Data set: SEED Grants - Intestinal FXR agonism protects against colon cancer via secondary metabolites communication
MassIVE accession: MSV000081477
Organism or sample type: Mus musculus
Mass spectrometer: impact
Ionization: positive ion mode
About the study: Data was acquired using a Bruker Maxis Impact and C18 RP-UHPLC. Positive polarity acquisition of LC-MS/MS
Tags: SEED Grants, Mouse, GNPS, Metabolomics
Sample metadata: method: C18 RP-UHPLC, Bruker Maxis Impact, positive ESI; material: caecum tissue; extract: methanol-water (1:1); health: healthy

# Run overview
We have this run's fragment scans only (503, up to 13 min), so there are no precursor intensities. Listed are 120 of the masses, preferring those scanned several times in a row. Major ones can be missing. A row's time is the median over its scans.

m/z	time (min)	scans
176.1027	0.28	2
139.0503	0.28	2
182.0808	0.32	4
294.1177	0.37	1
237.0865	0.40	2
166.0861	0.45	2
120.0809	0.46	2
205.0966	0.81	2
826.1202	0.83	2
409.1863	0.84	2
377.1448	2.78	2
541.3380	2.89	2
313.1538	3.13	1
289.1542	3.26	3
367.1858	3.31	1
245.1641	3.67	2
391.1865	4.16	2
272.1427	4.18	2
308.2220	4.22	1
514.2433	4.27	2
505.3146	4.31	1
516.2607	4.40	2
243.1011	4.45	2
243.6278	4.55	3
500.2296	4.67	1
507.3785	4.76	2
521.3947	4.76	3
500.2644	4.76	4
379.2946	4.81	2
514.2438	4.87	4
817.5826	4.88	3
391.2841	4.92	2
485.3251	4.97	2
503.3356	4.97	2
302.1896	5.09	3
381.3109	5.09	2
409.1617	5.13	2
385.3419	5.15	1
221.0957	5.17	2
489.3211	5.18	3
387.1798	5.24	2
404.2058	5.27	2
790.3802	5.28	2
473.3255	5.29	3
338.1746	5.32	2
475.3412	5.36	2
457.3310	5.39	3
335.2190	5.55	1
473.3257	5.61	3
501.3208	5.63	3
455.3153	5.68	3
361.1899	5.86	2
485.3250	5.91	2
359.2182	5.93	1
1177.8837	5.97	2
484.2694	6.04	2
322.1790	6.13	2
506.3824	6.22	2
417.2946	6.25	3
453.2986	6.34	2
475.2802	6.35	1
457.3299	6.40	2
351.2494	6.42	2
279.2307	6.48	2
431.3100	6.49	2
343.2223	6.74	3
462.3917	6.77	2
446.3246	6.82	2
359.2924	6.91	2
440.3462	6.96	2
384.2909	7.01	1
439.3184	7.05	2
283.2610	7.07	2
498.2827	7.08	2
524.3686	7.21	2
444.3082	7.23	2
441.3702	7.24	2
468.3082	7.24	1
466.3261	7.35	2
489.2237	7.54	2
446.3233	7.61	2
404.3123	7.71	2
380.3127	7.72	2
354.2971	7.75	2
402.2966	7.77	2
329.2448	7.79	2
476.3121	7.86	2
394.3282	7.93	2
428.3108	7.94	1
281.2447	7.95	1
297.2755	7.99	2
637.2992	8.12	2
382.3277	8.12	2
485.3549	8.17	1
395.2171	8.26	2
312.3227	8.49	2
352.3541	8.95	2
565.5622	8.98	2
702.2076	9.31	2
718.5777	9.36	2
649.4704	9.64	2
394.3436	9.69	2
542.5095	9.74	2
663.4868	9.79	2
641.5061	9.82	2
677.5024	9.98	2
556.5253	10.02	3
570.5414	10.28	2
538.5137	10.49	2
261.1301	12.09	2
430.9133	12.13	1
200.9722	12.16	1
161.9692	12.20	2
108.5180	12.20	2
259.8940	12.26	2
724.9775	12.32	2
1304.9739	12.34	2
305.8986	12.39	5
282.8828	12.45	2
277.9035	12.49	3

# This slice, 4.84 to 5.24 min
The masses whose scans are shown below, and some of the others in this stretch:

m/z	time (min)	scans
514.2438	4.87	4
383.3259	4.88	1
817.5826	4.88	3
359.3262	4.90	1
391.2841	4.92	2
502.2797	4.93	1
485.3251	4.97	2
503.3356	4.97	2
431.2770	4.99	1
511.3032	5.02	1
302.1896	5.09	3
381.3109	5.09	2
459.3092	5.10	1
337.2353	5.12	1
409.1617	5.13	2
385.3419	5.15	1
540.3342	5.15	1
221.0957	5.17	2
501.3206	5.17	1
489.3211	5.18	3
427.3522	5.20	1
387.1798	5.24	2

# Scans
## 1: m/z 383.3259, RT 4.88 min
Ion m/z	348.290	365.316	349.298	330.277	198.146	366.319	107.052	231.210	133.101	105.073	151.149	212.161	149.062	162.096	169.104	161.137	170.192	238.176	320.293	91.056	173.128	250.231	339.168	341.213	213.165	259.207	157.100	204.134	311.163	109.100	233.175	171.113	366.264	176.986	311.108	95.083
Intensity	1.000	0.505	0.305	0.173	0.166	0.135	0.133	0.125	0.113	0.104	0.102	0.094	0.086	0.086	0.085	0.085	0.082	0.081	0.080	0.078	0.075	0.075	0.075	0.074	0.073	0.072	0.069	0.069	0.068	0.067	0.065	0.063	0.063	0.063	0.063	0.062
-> Tentative composition C22H43N2O3+. This scan alone may not settle the call.
Annotated peaks:
- 91.056 C7H7+
- 109.100 C8H13+
- 133.101 C10H13+
- 151.149 C11H19+
- 157.100 C12H13+
- 170.192 C11H24N+
- 171.113 C8H15N2O2+
- 173.128 C8H17N2O2+
- 198.146 C11H20NO2+ loss of C11H23NO
- 320.293 C21H38NO+ loss of CH5NO2
- 330.277 C22H36NO+ loss of 2 H2O + NH3
- 348.290 C22H38NO2+ loss of H2O + NH3
- 365.316 C22H41N2O2+ loss of H2O

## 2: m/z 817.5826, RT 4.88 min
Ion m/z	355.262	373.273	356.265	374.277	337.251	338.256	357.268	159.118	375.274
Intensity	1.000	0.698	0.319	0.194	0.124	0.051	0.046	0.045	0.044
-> Ion formula C48H81O10+; adduct and structure open. Likely class: Steroids and steroid derivatives.
Annotated peaks:
- 159.118 C12H15+
- 337.251 C24H33O+
- 355.262 C24H35O2+
- 373.273 C24H37O3+
- 375.274 C20H39O6+

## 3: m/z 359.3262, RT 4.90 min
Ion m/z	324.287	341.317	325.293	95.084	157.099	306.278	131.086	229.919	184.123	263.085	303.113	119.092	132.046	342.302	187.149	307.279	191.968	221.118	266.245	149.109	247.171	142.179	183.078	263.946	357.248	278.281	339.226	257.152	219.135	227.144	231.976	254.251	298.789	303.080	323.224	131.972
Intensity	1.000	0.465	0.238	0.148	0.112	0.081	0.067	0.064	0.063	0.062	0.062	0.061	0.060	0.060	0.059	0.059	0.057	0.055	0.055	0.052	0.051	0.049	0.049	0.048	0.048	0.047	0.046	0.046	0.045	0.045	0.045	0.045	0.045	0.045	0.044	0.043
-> Tentative composition C20H43N2O3+. This scan alone may not settle the call.
Annotated peaks:
- 95.084 C7H11+
- 131.086 C10H11+
- 157.099 C12H13+
- 187.149 C14H19+
- 266.245 C17H32NO+
- 278.281 C19H36N+
- 306.278 C20H36NO+ loss of 2 H2O + NH3
- 324.287 C20H38NO2+ loss of H2O + NH3
- 341.317 C20H41N2O2+ loss of H2O
- 342.302 C20H40NO3+ loss of NH3

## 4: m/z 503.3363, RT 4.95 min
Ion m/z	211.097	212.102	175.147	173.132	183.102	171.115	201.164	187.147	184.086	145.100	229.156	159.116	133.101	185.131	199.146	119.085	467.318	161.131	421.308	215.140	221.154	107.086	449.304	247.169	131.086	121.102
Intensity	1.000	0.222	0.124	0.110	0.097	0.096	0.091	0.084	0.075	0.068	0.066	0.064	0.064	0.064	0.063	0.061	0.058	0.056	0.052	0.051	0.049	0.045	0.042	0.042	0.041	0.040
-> Tentative composition C30H47O6+.
Annotated peaks:
- 107.086 C8H11+
- 119.085 C9H11+
- 121.102 C9H13+
- 131.086 C10H11+
- 133.101 C10H13+
- 145.100 C11H13+
- 159.116 C12H15+
- 161.131 C12H17+
- 171.115 C13H15+
- 173.132 C13H17+
- 175.147 C13H19+
- 183.102 C10H15O3+
- 185.131 C14H17+
- 187.147 C14H19+
- 199.146 C15H19+
- 201.164 C15H21+
- 211.097 C11H15O4+
- 221.154 C14H21O2+
- 229.156 C16H21O+
- 247.169 C16H23O2+
- 421.308 C29H41O2+
- 449.304 C30H41O3+ loss of 3 H2O
- 467.318 C30H43O4+ loss of 2 H2O

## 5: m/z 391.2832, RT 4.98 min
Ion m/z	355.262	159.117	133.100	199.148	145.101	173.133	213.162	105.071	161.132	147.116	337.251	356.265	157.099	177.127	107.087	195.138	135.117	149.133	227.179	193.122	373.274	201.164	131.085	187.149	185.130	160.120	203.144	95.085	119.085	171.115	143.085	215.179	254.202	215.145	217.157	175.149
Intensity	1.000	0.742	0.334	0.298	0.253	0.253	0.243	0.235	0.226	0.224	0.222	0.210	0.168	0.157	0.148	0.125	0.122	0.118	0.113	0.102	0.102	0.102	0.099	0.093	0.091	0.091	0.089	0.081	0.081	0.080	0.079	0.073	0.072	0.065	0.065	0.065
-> Ion C24H39O4+, likely [M+H]+ of C24H38O4; structure open. Likely class: Steroids and steroid derivatives.
Candidates for C24H38O4 [M+H]+, with the chance of each:
- 9% CC(CCC(=O)O)C1CCC2C3CC(=O)C4CC(O)CCC4(C)C3CCC12C
- 5% 3beta,7beta-Dihydroxychol-5-en-24-oic Acid, CC(CCC(=O)O)C1CCC2C3C(O)C=C4CC(O)CCC4(C)C3CCC12C
- 86% none of these
Annotated peaks:
- 95.085 C7H11+
- 105.071 C8H9+
- 119.085 C9H11+
- 131.085 C10H11+
- 133.100 C10H13+
- 135.117 C10H15+
- 143.085 C11H11+
- 145.101 C11H13+
- 147.116 C11H15+
- 149.133 C11H17+
- 159.117 C12H15+
- 161.132 C12H17+
- 171.115 C13H15+
- 173.133 C13H17+
- 175.149 C13H19+
- 177.127 C12H17O+
- 187.149 C14H19+
- 193.122 C12H17O2+ loss of C12H22O2
- 195.138 C12H19O2+ loss of C12H20O2
- 199.148 C15H19+ loss of C9H20O4
- 201.164 C15H21+ loss of C9H18O4
- 203.144 C14H19O+ loss of C10H20O3
- 213.162 C16H21+ loss of C8H18O4
- 215.179 C16H23+ loss of C8H16O4
- 217.157 C15H21O+ loss of C9H18O3
- 227.179 C17H23+ loss of C7H16O4
- 337.251 C24H33O+ loss of 3 H2O
- 355.262 C24H35O2+ loss of 2 H2O
- 373.274 C24H37O3+ loss of H2O

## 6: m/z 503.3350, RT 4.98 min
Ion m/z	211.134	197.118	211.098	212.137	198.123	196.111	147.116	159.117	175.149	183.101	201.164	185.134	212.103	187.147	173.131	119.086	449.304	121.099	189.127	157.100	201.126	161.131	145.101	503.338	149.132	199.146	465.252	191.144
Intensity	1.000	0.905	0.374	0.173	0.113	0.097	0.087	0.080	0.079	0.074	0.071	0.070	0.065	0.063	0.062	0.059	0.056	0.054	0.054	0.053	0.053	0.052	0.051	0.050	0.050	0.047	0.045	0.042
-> [M+H]+ of C30H46O6; a weak lead is ilexgeninA, CC1CCC2(C(=O)O)CCC3(C)C(=CCC4C5(C)CCC(O)C(C)(C(=O)O)C5CCC43C)C2C1(C)O or something close to it. Likely class: Prenol lipids. This scan alone may not settle the call.
Candidates for C30H46O6 [M+H]+, with the chance of each:
- 10% ilexgeninA, CC1CCC2(C(=O)O)CCC3(C)C(=CCC4C5(C)CCC(O)C(C)(C(=O)O)C5CCC43C)C2C1(C)O
- 5% 16-Hydroxygypsogenic acid, CC1(C)CCC2(C(=O)O)C(O)CC3(C)C(=CCC4C5(C)CCC(O)C(C)(C(=O)O)C5CCC43C)C2C1
- 85% none of these
Annotated peaks:
- 119.086 C9H11+
- 121.099 C9H13+
- 145.101 C11H13+
- 147.116 C11H15+
- 149.132 C11H17+
- 157.100 C12H13+
- 159.117 C12H15+
- 161.131 C12H17+
- 173.131 C13H17+
- 175.149 C13H19+
- 183.101 C10H15O3+
- 187.147 C14H19+
- 189.127 C13H17O+
- 191.144 C13H19O+
- 197.118 C11H17O3+
- 199.146 C15H19+
- 201.126 C14H17O+
- 201.164 C15H21+
- 211.098 C11H15O4+
- 211.134 C12H19O3+
- 449.304 C30H41O3+ loss of 3 H2O
- 503.338 C30H47O6+ (precursor)

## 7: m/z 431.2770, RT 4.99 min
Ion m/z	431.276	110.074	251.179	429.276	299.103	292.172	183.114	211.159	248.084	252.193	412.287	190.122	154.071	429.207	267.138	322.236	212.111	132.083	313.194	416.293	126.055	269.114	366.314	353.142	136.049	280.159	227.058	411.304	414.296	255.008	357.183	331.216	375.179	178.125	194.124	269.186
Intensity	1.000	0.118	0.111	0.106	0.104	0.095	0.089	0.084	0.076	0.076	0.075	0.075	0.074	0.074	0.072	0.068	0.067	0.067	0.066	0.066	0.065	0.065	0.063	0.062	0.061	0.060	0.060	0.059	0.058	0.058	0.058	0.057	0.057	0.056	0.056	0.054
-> Tentative composition C24H40NaO5+. This scan alone may not settle the call.

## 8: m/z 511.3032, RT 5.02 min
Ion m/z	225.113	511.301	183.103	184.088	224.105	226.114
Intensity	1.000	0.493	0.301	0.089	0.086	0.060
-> Tentative composition C29H44NaO6+. This scan alone may not settle the call.
Annotated peaks:
- 183.103 C10H15O3+
- 225.113 C12H17O4+
- 511.301 C29H44NaO6+ (precursor)

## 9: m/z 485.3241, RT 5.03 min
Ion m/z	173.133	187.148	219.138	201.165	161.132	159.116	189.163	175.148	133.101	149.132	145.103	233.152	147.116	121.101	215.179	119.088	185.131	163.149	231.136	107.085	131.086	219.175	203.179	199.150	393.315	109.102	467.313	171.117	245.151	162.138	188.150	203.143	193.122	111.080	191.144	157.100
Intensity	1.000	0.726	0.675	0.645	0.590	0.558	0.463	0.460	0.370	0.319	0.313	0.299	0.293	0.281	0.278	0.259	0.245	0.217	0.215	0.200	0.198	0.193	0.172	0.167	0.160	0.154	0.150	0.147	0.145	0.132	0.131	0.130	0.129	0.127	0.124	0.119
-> Ion C30H45O5+, likely [M+H]+ of C30H44O5; structure open. Likely class: Prenol lipids.
Annotated peaks:
- 107.085 C8H11+
- 109.102 C8H13+
- 111.080 C7H11O+
- 121.101 C9H13+
- 131.086 C10H11+
- 133.101 C10H13+
- 147.116 C11H15+
- 149.132 C11H17+
- 157.100 C12H13+
- 159.116 C12H15+
- 161.132 C12H17+
- 163.149 C12H19+
- 171.117 C13H15+
- 173.133 C13H17+
- 175.148 C13H19+
- 185.131 C14H17+
- 187.148 C14H19+
- 189.163 C14H21+
- 191.144 C13H19O+
- 193.122 C12H17O2+
- 199.150 C15H19+
- 201.165 C15H21+
- 203.143 C14H19O+
- 203.179 C15H23+
- 215.179 C16H23+
- 219.138 C14H19O2+
- 219.175 C15H23O+
- 231.136 C15H19O2+
- 233.152 C15H21O2+
- 245.151 C16H21O2+
- 393.315 C28H41O+ loss of C2H4O4
- 467.313 C30H43O4+ loss of H2O

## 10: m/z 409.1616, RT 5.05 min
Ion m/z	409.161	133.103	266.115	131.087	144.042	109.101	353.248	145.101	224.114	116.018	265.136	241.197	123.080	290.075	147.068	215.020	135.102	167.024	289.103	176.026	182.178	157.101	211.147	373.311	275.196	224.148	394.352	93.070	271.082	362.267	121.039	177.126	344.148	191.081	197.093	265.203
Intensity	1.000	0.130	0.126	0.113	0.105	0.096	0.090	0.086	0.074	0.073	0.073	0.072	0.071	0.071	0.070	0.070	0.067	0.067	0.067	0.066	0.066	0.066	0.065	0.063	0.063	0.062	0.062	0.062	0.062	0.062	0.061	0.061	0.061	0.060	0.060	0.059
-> Tentative composition C22H26NaO6+. This scan alone may not settle the call.
Annotated peaks:
- 93.070 C7H9+
- 109.101 C8H13+
- 123.080 C8H11O+
- 135.102 C6H15O3+
- 145.101 C11H13+
- 157.101 C12H13+
- 197.093 C12H14NaO+
- 241.197 C18H25+ loss of C4HNaO6
- 409.161 C22H26NaO6+ (precursor)

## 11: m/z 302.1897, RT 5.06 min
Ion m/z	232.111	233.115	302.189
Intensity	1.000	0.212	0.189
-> Tentative composition C22H24N+.
Candidates for C22H24N [M]+, with the chance of each:
- 11% CCCCC[n+]1ccc(-c2ccccc2)cc1-c1ccccc1 (in silico)
- 89% none of these
Annotated peaks:
- 232.111 C17H14N+ loss of C5H10
- 302.189 C22H24N+ (precursor)

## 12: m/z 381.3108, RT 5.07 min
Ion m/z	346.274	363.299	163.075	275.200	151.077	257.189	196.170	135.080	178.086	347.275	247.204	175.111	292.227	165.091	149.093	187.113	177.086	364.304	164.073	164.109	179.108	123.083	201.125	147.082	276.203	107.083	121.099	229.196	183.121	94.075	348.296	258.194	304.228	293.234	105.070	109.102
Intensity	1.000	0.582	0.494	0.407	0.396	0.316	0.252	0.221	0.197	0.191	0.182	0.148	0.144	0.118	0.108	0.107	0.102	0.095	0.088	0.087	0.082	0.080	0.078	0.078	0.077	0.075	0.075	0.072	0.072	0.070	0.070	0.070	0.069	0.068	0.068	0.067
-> Tentative composition C22H41N2O3+.
Annotated peaks:
- 105.070 C8H9+
- 109.102 C8H13+
- 121.099 C9H13+
- 135.080 C9H11O+
- 149.093 C5H13N2O3+
- 151.077 C9H11O2+
- 163.075 C10H11O2+
- 165.091 C10H13O2+
- 175.111 C12H15O+
- 178.086 C10H12NO2+
- 187.113 C13H15O+
- 196.170 C12H22NO+ loss of C10H19NO2
- 292.227 C18H30NO2+ loss of C4H11NO
- 304.228 C19H30NO2+
- 346.274 C22H36NO2+ loss of H2O + NH3
- 363.299 C22H39N2O2+ loss of H2O

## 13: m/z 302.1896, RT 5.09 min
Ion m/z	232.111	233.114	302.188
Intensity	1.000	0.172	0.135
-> Tentative composition C22H24N+.
Candidates for C22H24N [M]+, with the chance of each:
- 11% CCCCC[n+]1ccc(-c2ccccc2)cc1-c1ccccc1 (in silico)
- 89% none of these
Annotated peaks:
- 232.111 C17H14N+ loss of C5H10
- 302.188 C22H24N+ (precursor)

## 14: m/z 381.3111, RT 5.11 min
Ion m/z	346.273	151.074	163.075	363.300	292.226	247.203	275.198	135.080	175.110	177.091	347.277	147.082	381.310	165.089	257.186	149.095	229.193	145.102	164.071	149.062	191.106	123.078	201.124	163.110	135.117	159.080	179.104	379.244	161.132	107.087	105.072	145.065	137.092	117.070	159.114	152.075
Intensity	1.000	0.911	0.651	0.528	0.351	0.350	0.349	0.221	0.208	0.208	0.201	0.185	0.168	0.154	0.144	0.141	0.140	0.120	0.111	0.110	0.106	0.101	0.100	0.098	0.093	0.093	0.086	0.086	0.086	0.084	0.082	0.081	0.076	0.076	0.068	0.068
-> Tentative composition C22H41N2O3+.
Annotated peaks:
- 117.070 C9H9+
- 135.080 C9H11O+
- 135.117 C10H15+
- 137.092 C4H13N2O3+
- 145.065 C10H9O+
- 145.102 C11H13+
- 149.095 C10H13O+
- 151.074 C9H11O2+
- 159.080 C11H11O+
- 161.132 C12H17+
- 163.075 C10H11O2+
- 163.110 C11H15O+
- 164.071 C9H10NO2+
- 165.089 C10H13O2+
- 175.110 C12H15O+
- 177.091 C11H13O2+
- 179.104 C11H15O2+
- 191.106 C12H15O2+
- 201.124 C9H17N2O3+ loss of C13H24
- 229.193 C12H25N2O2+ loss of C10H16O
- 257.186 C13H25N2O3+ loss of C9H16
- 292.226 C18H30NO2+ loss of C4H11NO
- 346.273 C22H36NO2+ loss of H2O + NH3
- 363.300 C22H39N2O2+ loss of H2O
- 381.310 C22H41N2O3+ (precursor)

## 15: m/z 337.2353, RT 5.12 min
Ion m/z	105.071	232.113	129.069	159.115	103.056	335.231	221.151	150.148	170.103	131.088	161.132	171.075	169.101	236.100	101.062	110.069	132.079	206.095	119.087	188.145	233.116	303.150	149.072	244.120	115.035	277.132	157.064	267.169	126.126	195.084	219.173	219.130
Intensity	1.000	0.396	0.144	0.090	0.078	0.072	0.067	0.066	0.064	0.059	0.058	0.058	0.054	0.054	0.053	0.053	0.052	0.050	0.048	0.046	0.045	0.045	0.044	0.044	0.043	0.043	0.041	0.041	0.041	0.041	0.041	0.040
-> Tentative composition C20H33O4+.
Annotated peaks:
- 105.071 C8H9+
- 119.087 C9H11+
- 129.069 C10H9+
- 157.064 C11H9O+
- 159.115 C12H15+ loss of C8H18O4
- 161.132 C12H17+ loss of C8H16O4
- 169.101 C13H13+
- 219.173 C15H23O+ loss of C5H10O3
- 221.151 C14H21O2+ loss of C6H12O2

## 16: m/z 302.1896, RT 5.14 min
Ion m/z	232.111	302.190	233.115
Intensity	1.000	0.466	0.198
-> Tentative composition C22H24N+.
Candidates for C22H24N [M]+, with the chance of each:
- 11% CCCCC[n+]1ccc(-c2ccccc2)cc1-c1ccccc1 (in silico)
- 89% none of these
Annotated peaks:
- 232.111 C17H14N+ loss of C5H10
- 302.190 C22H24N+ (precursor)

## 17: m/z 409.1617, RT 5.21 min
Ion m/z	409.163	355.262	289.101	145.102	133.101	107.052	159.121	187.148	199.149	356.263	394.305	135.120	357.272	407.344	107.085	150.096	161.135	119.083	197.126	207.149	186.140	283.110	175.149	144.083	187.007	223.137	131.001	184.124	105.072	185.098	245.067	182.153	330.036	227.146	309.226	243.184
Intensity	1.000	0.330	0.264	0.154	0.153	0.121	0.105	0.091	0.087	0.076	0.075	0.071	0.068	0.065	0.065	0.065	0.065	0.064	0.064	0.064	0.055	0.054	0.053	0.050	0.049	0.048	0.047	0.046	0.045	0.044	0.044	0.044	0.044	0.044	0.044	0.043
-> Tentative composition C22H26NaO6+. This scan alone may not settle the call.

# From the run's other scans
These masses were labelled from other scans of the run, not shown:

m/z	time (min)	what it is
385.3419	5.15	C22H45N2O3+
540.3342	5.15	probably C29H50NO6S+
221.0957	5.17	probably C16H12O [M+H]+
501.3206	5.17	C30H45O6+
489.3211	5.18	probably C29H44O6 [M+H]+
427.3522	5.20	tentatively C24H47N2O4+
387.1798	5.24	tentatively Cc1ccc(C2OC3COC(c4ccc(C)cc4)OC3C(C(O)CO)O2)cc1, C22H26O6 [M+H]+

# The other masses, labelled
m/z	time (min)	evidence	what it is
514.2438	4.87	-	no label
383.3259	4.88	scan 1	tentatively C22H43N2O3+
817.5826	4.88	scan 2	C48H81O10+
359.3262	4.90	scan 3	tentatively C20H43N2O3+
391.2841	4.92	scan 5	probably C24H38O4 [M+H]+
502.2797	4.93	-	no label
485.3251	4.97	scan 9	probably C30H44O5 [M+H]+
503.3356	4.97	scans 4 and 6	tentatively ilexgeninA or an isomer, C30H46O6 [M+H]+
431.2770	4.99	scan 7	tentatively C24H40NaO5+
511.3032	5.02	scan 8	tentatively C29H44NaO6+
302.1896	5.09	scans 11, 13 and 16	tentatively C22H24N+
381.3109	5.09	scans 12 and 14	tentatively C22H41N2O3+
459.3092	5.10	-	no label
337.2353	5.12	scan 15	tentatively C20H33O4+
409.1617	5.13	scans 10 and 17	tentatively C22H26NaO6+